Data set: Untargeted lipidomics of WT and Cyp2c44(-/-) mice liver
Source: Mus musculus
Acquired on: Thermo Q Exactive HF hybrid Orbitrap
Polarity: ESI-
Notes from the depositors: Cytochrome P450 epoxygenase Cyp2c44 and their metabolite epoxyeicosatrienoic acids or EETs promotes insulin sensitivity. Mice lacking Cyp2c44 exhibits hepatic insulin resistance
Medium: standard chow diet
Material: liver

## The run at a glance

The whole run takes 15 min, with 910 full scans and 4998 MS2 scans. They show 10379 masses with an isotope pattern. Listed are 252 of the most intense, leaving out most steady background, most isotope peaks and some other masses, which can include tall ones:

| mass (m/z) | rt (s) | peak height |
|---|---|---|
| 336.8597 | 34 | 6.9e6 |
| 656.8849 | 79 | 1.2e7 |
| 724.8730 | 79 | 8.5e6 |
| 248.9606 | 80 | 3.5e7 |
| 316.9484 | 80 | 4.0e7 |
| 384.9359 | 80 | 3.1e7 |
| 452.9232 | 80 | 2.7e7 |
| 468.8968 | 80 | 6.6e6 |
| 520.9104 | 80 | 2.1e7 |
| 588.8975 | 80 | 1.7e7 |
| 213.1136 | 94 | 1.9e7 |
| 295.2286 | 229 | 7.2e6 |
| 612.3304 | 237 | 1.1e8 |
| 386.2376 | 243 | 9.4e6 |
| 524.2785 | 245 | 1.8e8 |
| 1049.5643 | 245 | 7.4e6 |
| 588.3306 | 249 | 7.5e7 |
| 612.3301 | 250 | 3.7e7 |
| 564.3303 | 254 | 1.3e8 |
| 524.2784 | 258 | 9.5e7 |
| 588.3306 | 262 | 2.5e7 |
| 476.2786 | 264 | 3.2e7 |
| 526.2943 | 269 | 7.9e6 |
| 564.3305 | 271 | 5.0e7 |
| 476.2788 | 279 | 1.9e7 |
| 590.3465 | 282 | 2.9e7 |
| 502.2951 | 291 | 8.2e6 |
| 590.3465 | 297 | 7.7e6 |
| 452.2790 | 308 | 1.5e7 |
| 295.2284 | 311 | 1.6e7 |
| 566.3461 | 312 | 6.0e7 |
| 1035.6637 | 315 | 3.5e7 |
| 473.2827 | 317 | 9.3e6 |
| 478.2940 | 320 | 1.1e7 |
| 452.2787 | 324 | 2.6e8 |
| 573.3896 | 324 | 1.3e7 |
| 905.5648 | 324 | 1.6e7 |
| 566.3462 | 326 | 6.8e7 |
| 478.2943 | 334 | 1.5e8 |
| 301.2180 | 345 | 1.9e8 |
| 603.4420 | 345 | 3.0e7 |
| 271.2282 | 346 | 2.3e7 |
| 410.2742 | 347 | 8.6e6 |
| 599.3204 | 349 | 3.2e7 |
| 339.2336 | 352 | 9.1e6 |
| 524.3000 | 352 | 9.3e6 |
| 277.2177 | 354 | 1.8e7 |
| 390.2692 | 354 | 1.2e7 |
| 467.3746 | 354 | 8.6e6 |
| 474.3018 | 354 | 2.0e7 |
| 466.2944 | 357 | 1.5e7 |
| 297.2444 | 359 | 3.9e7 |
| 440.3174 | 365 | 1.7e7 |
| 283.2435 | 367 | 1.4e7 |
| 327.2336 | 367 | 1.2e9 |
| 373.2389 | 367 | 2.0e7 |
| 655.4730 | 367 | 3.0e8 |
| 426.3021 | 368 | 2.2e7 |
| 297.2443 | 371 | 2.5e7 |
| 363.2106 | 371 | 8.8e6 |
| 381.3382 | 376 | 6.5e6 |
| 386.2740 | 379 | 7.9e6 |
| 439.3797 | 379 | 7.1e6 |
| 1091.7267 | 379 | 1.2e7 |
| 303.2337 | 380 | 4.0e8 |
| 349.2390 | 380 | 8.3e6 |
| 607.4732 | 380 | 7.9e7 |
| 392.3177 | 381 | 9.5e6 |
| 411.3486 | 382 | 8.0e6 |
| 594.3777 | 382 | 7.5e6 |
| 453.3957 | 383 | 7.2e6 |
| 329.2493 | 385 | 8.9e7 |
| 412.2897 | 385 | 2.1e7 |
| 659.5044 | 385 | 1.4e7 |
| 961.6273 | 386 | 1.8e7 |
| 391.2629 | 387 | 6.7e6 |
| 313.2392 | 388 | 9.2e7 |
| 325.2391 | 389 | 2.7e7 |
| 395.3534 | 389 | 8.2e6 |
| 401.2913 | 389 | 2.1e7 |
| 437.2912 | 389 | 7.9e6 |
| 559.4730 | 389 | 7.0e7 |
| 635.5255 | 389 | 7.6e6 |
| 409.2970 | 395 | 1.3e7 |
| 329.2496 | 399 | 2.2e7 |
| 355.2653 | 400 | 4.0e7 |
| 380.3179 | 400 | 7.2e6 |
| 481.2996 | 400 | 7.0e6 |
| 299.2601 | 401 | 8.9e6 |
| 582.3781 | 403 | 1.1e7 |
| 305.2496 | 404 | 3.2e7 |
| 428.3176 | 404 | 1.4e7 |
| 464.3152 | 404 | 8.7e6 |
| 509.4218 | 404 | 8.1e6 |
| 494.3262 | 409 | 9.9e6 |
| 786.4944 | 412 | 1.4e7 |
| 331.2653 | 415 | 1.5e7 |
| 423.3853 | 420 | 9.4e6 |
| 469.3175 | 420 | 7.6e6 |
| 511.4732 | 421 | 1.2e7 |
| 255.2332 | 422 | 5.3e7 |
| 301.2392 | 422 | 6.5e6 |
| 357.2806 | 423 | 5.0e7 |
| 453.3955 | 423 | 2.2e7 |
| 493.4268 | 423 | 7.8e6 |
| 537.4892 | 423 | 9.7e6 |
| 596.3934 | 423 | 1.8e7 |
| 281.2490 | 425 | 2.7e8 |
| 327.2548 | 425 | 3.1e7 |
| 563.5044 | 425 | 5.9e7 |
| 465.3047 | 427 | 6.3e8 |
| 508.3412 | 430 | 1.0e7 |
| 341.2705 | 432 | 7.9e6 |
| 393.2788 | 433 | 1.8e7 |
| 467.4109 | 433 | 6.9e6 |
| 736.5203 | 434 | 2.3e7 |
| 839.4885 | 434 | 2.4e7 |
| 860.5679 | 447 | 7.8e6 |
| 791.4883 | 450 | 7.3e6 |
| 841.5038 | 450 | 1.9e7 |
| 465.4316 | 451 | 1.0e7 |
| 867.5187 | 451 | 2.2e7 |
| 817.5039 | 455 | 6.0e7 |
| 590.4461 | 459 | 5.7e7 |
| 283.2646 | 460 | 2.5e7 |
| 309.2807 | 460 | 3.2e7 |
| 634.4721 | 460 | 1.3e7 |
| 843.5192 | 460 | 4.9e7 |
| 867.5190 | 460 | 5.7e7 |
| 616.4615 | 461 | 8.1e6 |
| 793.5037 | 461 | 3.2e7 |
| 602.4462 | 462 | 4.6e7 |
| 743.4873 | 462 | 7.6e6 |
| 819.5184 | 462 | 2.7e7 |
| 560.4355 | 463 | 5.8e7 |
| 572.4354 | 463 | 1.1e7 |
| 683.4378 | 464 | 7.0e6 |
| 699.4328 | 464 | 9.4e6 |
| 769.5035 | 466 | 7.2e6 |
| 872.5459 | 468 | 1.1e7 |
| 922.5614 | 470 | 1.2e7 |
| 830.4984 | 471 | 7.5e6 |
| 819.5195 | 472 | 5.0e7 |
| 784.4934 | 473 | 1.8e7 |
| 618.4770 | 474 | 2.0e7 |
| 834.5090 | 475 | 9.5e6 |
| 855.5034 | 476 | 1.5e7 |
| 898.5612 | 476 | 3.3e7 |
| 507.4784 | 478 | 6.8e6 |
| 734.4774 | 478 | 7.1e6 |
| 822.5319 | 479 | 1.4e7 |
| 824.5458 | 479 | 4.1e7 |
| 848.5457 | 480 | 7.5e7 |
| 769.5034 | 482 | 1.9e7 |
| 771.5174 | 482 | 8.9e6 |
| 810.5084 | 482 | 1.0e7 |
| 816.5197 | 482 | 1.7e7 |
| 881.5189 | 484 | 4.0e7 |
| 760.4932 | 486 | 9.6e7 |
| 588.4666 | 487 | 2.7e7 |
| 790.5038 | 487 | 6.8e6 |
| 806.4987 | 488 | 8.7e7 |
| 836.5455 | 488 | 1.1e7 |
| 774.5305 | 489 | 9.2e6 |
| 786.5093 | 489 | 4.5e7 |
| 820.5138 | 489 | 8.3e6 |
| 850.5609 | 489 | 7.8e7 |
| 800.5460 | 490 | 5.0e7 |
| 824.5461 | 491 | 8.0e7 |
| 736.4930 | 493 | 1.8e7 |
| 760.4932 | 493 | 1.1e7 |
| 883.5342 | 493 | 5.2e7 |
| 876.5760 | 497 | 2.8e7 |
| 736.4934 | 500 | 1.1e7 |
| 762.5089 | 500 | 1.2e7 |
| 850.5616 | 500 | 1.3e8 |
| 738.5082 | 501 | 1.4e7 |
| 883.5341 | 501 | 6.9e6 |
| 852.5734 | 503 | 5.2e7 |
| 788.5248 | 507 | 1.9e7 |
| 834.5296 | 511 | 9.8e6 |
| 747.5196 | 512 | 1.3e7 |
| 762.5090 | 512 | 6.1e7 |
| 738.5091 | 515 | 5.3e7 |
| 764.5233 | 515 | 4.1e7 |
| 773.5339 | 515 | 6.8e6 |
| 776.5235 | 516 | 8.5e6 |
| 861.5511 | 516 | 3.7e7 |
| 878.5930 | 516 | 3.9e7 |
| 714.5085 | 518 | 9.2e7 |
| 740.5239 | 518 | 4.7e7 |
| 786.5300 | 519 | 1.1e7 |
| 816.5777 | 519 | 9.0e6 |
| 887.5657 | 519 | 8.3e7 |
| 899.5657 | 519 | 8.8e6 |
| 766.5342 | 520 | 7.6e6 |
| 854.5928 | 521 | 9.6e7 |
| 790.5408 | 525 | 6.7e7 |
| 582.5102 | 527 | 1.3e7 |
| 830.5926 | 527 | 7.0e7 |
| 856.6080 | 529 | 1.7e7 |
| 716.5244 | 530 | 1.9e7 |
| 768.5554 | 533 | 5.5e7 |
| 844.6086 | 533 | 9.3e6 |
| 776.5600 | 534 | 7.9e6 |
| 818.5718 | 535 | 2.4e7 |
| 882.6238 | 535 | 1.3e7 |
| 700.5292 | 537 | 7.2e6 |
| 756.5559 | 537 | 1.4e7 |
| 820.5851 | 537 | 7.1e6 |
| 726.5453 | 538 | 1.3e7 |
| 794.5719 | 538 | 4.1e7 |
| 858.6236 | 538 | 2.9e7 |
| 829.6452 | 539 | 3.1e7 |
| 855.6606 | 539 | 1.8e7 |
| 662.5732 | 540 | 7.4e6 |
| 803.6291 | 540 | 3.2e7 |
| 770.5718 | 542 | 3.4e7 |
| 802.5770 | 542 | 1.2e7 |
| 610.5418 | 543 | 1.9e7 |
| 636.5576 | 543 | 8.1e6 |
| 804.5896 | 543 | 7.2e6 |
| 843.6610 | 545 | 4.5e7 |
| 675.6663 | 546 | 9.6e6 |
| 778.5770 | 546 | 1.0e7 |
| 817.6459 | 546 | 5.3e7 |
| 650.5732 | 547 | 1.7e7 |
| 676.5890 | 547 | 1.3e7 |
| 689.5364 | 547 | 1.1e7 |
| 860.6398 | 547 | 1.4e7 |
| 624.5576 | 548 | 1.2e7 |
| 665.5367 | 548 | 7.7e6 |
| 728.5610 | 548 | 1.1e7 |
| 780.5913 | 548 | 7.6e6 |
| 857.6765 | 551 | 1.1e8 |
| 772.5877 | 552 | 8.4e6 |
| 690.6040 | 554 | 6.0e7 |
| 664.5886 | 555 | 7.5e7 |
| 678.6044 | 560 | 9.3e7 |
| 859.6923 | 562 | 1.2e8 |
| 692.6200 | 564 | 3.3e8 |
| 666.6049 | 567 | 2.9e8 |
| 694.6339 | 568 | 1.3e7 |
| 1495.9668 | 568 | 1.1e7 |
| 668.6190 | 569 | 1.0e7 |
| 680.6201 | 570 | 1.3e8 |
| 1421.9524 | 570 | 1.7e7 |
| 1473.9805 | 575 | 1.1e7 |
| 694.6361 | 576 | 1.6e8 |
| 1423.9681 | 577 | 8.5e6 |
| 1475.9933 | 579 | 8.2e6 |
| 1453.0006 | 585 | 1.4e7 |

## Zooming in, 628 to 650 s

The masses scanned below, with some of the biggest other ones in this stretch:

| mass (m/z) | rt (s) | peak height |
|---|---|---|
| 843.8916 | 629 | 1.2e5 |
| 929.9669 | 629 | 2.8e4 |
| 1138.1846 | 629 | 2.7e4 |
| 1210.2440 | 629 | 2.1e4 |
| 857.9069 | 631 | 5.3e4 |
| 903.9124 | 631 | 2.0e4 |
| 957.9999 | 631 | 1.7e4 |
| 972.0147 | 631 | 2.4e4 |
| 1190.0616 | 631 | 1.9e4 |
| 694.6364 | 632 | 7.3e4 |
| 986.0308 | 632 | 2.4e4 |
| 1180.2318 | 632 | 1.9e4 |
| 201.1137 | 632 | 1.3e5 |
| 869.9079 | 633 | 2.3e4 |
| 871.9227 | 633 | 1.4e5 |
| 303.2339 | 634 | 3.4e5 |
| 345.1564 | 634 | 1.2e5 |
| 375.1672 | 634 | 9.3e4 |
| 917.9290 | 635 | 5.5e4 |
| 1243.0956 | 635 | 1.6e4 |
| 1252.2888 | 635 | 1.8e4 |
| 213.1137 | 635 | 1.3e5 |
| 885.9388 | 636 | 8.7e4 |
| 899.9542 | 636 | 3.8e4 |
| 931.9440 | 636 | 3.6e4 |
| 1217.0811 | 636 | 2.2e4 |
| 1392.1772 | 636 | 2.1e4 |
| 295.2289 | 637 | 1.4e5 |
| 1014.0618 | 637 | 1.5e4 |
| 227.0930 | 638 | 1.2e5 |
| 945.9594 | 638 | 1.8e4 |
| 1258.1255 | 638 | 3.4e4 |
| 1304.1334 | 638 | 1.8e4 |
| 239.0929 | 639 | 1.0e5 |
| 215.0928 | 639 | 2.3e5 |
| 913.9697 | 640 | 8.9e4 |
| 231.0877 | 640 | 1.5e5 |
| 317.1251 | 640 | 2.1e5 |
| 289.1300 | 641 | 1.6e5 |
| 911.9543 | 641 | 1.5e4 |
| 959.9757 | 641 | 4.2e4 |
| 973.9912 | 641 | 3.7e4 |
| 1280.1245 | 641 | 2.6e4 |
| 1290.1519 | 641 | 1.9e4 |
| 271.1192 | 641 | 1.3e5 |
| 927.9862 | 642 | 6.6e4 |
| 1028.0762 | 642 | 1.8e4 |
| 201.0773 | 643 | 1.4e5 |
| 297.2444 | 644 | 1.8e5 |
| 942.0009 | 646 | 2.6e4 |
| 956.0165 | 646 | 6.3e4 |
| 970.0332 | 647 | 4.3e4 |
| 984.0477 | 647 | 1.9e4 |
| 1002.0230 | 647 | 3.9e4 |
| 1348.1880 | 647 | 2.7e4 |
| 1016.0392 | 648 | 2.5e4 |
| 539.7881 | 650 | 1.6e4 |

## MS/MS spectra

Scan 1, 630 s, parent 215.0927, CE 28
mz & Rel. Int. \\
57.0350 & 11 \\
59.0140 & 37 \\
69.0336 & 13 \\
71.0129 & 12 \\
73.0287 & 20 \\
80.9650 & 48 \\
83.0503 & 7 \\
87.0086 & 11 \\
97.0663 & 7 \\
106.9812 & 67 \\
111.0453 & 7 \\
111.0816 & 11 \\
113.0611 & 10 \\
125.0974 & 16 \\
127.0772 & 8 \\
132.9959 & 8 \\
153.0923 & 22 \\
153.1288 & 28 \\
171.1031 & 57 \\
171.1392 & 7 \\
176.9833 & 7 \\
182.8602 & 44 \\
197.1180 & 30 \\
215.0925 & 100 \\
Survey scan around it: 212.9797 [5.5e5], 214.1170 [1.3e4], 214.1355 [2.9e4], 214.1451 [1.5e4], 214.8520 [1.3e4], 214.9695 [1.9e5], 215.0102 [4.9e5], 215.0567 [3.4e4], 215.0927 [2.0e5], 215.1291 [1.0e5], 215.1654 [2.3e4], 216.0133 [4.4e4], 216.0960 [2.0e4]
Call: The ion is C10H15O5-. The spectrum may be mixed.

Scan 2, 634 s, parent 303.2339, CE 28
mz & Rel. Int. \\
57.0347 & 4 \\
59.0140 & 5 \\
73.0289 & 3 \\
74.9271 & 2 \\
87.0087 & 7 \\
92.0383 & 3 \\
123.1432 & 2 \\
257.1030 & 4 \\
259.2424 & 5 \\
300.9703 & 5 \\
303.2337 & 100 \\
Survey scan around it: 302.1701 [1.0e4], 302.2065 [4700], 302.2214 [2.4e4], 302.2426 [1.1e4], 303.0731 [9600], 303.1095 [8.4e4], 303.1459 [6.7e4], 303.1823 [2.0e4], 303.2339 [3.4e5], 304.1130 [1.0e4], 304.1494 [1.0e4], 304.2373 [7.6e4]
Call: The ion is C20H31O2-. This scan alone may not settle the call.

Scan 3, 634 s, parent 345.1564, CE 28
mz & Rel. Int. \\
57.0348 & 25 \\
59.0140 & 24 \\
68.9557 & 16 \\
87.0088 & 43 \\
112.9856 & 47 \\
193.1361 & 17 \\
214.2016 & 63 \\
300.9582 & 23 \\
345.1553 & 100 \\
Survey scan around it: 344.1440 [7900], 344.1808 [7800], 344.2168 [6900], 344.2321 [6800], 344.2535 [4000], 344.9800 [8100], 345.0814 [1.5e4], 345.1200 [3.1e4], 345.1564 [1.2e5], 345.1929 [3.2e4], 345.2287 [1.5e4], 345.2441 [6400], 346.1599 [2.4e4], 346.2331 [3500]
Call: Ion formula probably C16H25O8-. This scan alone may not settle the call.

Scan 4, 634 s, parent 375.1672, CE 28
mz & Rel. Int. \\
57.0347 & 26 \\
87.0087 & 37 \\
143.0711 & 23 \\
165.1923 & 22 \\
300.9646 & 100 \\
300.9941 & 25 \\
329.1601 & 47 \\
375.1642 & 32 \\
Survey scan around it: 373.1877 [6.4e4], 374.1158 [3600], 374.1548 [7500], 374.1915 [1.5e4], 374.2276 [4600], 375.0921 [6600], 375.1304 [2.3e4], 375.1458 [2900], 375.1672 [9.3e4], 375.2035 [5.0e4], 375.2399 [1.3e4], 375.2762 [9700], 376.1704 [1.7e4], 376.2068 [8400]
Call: Ion formula probably C17H27O9-. This scan alone may not settle the call. The spectrum may be mixed.

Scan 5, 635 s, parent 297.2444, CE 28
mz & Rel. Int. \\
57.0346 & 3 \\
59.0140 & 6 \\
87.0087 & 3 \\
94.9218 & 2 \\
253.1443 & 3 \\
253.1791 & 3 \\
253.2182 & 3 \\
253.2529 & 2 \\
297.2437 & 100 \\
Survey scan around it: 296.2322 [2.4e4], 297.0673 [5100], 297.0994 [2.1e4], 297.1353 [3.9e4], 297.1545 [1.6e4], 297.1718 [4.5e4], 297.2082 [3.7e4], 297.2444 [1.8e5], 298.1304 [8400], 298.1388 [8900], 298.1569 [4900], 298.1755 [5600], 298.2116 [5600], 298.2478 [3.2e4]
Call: Ion formula probably C18H33O3-.
Peak assignments:
  57.0346 = C3H5O-
  59.0140 = C2H3O2-
  87.0087 = C3H3O3-
  253.2182 = C16H29O2- (loss of C2H4O)
  297.2437 = C18H33O3- (precursor)

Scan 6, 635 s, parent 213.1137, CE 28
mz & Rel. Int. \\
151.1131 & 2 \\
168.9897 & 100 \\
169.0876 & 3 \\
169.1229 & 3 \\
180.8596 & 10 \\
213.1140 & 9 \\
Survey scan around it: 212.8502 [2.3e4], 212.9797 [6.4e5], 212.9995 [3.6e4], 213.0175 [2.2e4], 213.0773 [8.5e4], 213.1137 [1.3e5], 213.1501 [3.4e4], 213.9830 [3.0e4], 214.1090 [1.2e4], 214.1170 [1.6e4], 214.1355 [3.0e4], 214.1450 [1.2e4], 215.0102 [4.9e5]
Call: Ion formula probably C11H17O4-. Another ion of the same compound would help confirm this. Much of the strong signal is not assigned to this ion. The spectrum may be mixed.

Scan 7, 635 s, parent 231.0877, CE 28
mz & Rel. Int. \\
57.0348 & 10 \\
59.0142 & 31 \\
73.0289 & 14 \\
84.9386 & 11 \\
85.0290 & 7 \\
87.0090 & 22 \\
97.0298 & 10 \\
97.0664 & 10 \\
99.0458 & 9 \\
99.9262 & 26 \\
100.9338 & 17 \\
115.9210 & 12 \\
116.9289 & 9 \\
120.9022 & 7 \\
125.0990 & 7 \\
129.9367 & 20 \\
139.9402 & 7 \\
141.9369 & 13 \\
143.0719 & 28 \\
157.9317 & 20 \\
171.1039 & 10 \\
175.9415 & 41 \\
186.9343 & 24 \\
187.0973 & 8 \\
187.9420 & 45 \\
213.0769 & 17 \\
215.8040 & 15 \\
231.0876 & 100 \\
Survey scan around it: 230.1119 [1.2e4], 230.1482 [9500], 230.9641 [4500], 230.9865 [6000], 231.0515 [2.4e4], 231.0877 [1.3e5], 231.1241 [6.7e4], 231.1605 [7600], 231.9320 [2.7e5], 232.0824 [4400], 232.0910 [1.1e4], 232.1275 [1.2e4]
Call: Ion formula probably C10H15O6-. The call may need more than this one scan.

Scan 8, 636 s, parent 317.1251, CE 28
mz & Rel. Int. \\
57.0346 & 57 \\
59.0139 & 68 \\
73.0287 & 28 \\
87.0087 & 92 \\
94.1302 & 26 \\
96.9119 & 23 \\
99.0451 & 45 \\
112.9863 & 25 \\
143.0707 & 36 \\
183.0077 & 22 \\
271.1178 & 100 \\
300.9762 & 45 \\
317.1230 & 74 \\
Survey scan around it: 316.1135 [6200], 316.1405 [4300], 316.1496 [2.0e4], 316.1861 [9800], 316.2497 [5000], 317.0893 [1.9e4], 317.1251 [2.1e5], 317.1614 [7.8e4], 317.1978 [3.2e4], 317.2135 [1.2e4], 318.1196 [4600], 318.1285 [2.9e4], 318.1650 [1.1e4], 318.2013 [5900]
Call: The ion is C14H21O8-.
Peak assignments:
  57.0346 = C3H5O-
  59.0139 = C2H3O2-
  73.0287 = C3H5O2-
  87.0087 = C3H3O3-
  99.0451 = C5H7O2-
  143.0707 = C7H11O3- (loss of C7H10O5)
  317.1230 = C14H21O8- (precursor)

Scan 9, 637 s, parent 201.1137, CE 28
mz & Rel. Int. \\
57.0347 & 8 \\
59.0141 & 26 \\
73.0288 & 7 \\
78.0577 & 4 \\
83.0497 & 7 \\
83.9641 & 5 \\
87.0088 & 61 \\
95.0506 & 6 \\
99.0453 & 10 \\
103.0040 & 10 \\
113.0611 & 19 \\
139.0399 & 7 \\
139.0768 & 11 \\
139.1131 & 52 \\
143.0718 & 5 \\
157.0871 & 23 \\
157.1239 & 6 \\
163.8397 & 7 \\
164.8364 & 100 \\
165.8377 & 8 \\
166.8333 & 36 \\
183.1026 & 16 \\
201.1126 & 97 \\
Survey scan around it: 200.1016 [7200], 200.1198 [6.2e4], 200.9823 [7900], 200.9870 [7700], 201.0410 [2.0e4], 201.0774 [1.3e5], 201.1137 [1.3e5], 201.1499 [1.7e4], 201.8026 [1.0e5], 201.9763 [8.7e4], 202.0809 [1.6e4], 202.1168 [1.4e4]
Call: The ion is C10H17O4-. The spectrum may be mixed.
Peak assignments:
  57.0347 = C3H5O- (loss of C7H12O3)
  59.0141 = C2H3O2- (loss of C8H14O2)
  73.0288 = C3H5O2- (loss of C7H12O2)
  83.0497 = C5H7O- (loss of C5H10O3)
  87.0088 = C3H3O3- (loss of C7H14O)
  95.0506 = C6H7O- (loss of C4H10O3)
  99.0453 = C5H7O2- (loss of C5H10O2)
  103.0040 = C3H3O4- (loss of C7H14)
  113.0611 = C6H9O2- (loss of C4H8O2)
  139.0399 = C7H7O3-
  139.0768 = C8H11O2- (loss of C2H6O2)
  139.1131 = C9H15O- (loss of CH2O3)
  143.0718 = C7H11O3- (loss of C3H6O)
  157.0871 = C8H13O3- (loss of C2H4O)
  157.1239 = C9H17O2- (loss of CO2)
  183.1026 = C10H15O3- (loss of H2O)
  201.1126 = C10H17O4- (precursor)

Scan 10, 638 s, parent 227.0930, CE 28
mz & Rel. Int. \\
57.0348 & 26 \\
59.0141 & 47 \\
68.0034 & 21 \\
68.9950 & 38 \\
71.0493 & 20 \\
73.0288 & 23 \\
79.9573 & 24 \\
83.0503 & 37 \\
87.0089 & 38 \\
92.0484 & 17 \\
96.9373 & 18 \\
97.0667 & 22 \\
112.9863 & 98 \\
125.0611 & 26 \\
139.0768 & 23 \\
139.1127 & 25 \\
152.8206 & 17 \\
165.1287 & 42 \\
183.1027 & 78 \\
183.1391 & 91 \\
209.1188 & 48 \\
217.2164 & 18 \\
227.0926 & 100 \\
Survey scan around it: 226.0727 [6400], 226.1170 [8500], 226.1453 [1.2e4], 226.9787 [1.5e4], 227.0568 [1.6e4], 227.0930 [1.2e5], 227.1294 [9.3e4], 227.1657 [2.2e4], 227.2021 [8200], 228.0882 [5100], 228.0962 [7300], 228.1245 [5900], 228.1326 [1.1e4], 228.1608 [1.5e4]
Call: Ion formula probably C11H15O5-. The spectrum may be mixed.

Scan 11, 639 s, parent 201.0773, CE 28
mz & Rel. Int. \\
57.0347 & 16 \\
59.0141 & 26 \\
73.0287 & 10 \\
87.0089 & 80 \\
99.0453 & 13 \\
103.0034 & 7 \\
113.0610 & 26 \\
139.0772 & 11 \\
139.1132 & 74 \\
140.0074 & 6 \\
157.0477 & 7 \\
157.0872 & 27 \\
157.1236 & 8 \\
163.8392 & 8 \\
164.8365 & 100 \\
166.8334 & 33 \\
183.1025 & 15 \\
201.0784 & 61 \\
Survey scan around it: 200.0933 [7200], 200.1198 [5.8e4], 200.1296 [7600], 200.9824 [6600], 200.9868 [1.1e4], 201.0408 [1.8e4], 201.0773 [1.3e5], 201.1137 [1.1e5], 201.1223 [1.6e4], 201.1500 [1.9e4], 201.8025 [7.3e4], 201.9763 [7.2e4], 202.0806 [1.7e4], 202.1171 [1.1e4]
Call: Ion formula probably C9H13O5-. The call may need more than this one scan. The spectrum may be mixed.

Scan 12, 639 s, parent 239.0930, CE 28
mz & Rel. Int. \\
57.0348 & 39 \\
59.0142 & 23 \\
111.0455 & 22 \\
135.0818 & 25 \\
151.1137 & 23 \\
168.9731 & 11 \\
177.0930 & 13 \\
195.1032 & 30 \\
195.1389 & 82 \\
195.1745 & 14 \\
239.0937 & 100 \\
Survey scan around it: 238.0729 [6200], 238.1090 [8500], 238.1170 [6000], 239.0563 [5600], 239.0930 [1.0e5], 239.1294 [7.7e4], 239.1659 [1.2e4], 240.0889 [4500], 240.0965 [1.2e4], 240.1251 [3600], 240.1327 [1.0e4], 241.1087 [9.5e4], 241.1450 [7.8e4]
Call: Ion C12H15O5-, likely [M-H]- of C12H16O5; structure open. The spectrum may be mixed.
Ranked candidates for C12H16O5 [M-H]-:
  3,4-dimethyl-5-carboxyethyl-2-furanpropanoic acid, Cc1c(CCC(=O)O)oc(CCC(=O)O)c1C (19%)
  CMPF, CCCc1oc(CCC(=O)O)c(C(=O)O)c1C (13%)
  2-carboxyethyl-5-furanpentanoic acid, O=C(O)CCCCc1ccc(CCC(=O)O)o1 (5%)
  none of these (63%)
Peak assignments:
  57.0348 = C3H5O- (loss of C9H10O4)
  59.0142 = C2H3O2- (loss of C10H12O3)
  111.0455 = C6H7O2- (loss of C6H8O3)
  135.0818 = C9H11O- (loss of C3H4O4)
  151.1137 = C10H15O- (loss of C2O4)
  177.0930 = C11H13O2- (loss of CH2O3)
  195.1032 = C11H15O3- (loss of CO2)
  239.0937 = C12H15O5- (precursor)

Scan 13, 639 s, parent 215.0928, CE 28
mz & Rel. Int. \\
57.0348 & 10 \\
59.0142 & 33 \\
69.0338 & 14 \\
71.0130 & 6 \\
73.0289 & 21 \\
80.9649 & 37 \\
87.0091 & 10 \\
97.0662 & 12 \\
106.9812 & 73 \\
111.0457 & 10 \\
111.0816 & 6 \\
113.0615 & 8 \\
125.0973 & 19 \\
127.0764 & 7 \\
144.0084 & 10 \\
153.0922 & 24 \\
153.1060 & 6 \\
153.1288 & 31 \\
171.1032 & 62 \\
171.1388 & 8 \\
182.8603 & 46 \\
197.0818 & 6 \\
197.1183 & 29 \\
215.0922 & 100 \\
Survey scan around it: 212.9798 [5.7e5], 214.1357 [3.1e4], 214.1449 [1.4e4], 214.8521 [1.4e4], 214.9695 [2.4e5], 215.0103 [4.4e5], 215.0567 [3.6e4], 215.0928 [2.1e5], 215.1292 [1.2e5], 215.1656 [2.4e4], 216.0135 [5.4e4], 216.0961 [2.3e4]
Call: The ion is C10H15O5-. The spectrum may be mixed.

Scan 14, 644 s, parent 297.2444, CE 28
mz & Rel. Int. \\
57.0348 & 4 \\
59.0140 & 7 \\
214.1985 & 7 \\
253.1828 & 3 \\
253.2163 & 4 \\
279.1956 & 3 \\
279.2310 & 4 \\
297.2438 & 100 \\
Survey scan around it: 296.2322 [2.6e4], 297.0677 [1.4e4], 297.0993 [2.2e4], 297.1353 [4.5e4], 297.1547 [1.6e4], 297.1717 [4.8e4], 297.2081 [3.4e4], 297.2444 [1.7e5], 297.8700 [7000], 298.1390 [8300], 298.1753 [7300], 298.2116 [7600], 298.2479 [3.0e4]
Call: Ion formula probably C18H33O3-. The spectrum may be mixed.

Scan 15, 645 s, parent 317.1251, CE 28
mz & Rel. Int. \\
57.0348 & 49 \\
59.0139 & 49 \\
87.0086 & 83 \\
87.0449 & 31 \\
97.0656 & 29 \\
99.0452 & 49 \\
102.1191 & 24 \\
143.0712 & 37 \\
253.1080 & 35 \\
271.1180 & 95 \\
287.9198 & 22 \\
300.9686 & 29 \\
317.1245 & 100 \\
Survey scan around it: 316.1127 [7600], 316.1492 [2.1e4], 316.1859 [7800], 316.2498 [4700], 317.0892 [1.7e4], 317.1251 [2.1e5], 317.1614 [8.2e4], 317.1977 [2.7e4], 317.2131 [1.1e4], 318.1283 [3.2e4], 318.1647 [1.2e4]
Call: The ion is C14H21O8-.
Peak assignments:
  57.0348 = C3H5O-
  59.0139 = C2H3O2-
  87.0086 = C3H3O3-
  87.0449 = C4H7O2-
  97.0656 = C6H9O-
  99.0452 = C5H7O2-
  143.0712 = C7H11O3- (loss of C7H10O5)
  253.1080 = C13H17O5- (loss of CH2O2 + H2O)
  317.1245 = C14H21O8- (precursor)

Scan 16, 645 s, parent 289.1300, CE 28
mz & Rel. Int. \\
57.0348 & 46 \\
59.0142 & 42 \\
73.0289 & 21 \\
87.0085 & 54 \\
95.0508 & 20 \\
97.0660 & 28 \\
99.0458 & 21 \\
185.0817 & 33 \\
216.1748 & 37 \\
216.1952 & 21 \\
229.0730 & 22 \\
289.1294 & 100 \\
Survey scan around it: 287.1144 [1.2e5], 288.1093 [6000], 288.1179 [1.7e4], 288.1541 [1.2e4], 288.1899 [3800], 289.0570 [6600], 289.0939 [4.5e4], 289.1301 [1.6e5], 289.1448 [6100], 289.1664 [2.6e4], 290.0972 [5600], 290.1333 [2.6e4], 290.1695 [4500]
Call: Ion formula probably C13H21O7-.
Peak assignments:
  57.0348 = C3H5O-
  59.0142 = C2H3O2-
  73.0289 = C3H5O2-
  87.0085 = C3H3O3-
  95.0508 = C6H7O- (loss of C7H14O6)
  97.0660 = C6H9O- (loss of C7H12O6)
  99.0458 = C5H7O2- (loss of C8H14O5)
  185.0817 = C9H13O4- (loss of C4H8O3)
  229.0730 = C10H13O6- (loss of C3H8O)
  289.1294 = C13H21O7- (precursor)

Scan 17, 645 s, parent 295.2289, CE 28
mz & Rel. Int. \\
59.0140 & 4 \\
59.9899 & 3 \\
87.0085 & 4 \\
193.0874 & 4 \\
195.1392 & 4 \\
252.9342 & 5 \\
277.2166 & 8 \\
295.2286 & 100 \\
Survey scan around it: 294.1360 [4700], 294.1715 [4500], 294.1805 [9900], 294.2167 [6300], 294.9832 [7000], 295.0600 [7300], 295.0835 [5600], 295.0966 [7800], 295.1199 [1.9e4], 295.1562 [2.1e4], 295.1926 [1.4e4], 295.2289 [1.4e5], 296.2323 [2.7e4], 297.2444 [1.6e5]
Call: The ion is C18H31O3-.

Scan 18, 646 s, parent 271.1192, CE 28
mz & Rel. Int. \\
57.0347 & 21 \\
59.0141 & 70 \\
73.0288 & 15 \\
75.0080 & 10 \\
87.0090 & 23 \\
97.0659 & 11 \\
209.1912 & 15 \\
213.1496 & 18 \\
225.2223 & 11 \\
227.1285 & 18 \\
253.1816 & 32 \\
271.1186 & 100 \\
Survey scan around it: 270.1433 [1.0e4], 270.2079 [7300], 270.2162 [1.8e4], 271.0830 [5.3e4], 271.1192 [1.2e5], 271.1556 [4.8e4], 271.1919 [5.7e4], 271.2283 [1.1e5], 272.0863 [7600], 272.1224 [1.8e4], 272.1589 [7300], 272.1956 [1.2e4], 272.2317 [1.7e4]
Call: The ion is C13H19O6-.
Peak assignments:
  57.0347 = C3H5O-
  59.0141 = C2H3O2-
  73.0288 = C3H5O2- (loss of C10H14O4)
  75.0080 = C2H3O3- (loss of C11H16O3)
  87.0090 = C3H3O3- (loss of C10H16O3)
  97.0659 = C6H9O- (loss of C7H10O5)
  227.1285 = C12H19O4- (loss of CO2)
  271.1186 = C13H19O6- (precursor)

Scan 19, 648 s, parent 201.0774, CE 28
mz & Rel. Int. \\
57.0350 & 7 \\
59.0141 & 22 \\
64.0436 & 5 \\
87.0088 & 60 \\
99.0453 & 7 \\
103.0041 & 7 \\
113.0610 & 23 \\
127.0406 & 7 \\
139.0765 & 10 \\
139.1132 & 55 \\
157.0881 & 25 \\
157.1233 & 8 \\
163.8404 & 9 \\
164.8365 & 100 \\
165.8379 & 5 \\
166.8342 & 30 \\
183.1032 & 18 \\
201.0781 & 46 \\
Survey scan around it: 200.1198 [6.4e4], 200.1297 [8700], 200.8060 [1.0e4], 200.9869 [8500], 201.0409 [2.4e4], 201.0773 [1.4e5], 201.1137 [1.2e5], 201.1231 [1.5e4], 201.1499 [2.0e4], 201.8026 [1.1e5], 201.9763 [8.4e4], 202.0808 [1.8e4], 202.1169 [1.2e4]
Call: Ion formula probably C9H13O5-. The call may need more than this one scan. The spectrum may be mixed.

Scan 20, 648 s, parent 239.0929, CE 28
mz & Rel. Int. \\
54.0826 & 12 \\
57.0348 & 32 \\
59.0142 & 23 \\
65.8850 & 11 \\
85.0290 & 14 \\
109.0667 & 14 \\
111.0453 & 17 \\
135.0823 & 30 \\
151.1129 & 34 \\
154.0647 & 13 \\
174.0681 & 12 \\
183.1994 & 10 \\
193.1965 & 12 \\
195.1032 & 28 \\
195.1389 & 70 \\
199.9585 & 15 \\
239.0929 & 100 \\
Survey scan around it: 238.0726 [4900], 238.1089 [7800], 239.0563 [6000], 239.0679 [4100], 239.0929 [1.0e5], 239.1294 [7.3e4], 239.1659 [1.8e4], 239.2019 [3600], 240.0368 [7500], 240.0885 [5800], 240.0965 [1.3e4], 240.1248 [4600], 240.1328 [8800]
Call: Ion C12H15O5-, likely [M-H]- of C12H16O5; structure open. The spectrum may be mixed.
Ranked candidates for C12H16O5 [M-H]-:
  3,4-dimethyl-5-carboxyethyl-2-furanpropanoic acid, Cc1c(CCC(=O)O)oc(CCC(=O)O)c1C (18%)
  CMPF, CCCc1oc(CCC(=O)O)c(C(=O)O)c1C (13%)
  2-carboxyethyl-5-furanpentanoic acid, O=C(O)CCCCc1ccc(CCC(=O)O)o1 (5%)
  none of these (64%)
Peak assignments:
  57.0348 = C3H5O- (loss of C9H10O4)
  59.0142 = C2H3O2- (loss of C10H12O3)
  85.0290 = C4H5O2- (loss of C8H10O3)
  109.0667 = C7H9O- (loss of C5H6O4)
  111.0453 = C6H7O2- (loss of C6H8O3)
  135.0823 = C9H11O- (loss of C3H4O4)
  151.1129 = C10H15O- (loss of C2O4)
  154.0647 = C8H10O3-•
  174.0681 = C11H10O2-•
  195.1032 = C11H15O3- (loss of CO2)
  239.0929 = C12H15O5- (precursor)

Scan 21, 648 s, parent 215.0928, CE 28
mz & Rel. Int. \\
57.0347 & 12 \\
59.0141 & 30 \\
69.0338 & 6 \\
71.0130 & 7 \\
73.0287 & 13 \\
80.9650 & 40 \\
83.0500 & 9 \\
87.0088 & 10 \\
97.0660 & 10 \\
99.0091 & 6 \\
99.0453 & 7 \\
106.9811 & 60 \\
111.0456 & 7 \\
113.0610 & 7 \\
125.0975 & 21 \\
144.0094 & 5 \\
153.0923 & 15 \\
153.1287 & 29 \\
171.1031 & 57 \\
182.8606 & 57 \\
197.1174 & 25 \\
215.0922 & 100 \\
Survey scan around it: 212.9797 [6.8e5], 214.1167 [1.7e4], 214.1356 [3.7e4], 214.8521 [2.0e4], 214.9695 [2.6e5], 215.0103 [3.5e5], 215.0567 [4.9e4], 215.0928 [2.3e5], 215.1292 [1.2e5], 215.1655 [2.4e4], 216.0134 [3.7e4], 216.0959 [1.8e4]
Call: The ion is C10H15O5-. The spectrum may be mixed.

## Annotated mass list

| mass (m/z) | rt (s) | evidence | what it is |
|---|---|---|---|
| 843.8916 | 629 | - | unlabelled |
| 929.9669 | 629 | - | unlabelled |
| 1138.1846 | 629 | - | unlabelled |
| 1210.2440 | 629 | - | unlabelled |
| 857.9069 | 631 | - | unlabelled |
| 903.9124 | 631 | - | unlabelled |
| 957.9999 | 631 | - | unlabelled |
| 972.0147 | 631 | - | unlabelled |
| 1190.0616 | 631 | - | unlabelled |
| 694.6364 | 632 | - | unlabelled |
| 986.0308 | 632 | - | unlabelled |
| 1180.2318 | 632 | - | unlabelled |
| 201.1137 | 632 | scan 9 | C10H17O4- (the spectrum may be mixed) |
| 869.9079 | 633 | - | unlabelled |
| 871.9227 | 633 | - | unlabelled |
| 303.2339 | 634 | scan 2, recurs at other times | probably C20H31O2- (perhaps background, or a peak's tail) |
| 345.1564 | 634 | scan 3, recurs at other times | tentatively C16H25O8- (perhaps background, or a peak's tail) |
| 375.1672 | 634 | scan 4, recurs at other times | tentatively C17H27O9- (the spectrum may be mixed) (perhaps background, or a peak's tail) |
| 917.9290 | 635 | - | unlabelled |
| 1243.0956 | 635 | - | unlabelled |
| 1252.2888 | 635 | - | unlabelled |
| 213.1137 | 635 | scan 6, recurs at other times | tentatively C11H17O4- (the spectrum may be mixed) (perhaps background, or a peak's tail) |
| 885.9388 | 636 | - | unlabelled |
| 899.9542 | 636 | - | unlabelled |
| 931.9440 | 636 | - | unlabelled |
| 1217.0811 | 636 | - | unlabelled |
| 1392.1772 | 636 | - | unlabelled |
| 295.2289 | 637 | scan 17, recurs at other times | probably C18H31O3- (perhaps background, or a peak's tail) |
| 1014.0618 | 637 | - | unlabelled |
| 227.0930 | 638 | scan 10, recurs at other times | tentatively C11H15O5- (the spectrum may be mixed) (perhaps background, or a peak's tail) |
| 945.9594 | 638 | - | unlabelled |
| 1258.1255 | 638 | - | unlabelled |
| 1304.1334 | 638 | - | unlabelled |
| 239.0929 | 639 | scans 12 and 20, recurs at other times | probably C12H16O5 [M-H]- (the spectrum may be mixed) (perhaps background, or a peak's tail) |
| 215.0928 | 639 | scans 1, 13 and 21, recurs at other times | probably C10H15O5- (the spectrum may be mixed) (perhaps background, or a peak's tail) |
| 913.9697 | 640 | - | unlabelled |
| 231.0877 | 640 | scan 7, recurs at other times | tentatively C10H15O6- (perhaps background, or a peak's tail) |
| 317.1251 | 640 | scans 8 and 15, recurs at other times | C14H21O8- (perhaps background, or a peak's tail) |
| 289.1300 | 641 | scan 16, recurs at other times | tentatively C13H21O7- (perhaps background, or a peak's tail) |
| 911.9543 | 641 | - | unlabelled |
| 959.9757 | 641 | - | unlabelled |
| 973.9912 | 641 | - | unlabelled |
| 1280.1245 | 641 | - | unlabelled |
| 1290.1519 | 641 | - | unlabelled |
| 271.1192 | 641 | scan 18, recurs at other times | C13H19O6- (perhaps background, or a peak's tail) |
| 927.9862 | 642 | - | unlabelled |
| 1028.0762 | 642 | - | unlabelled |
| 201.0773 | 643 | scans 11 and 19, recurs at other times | tentatively C9H13O5- (the spectrum may be mixed) (perhaps background, or a peak's tail) |
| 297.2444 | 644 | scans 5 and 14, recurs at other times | tentatively C18H33O3- (perhaps background, or a peak's tail) |
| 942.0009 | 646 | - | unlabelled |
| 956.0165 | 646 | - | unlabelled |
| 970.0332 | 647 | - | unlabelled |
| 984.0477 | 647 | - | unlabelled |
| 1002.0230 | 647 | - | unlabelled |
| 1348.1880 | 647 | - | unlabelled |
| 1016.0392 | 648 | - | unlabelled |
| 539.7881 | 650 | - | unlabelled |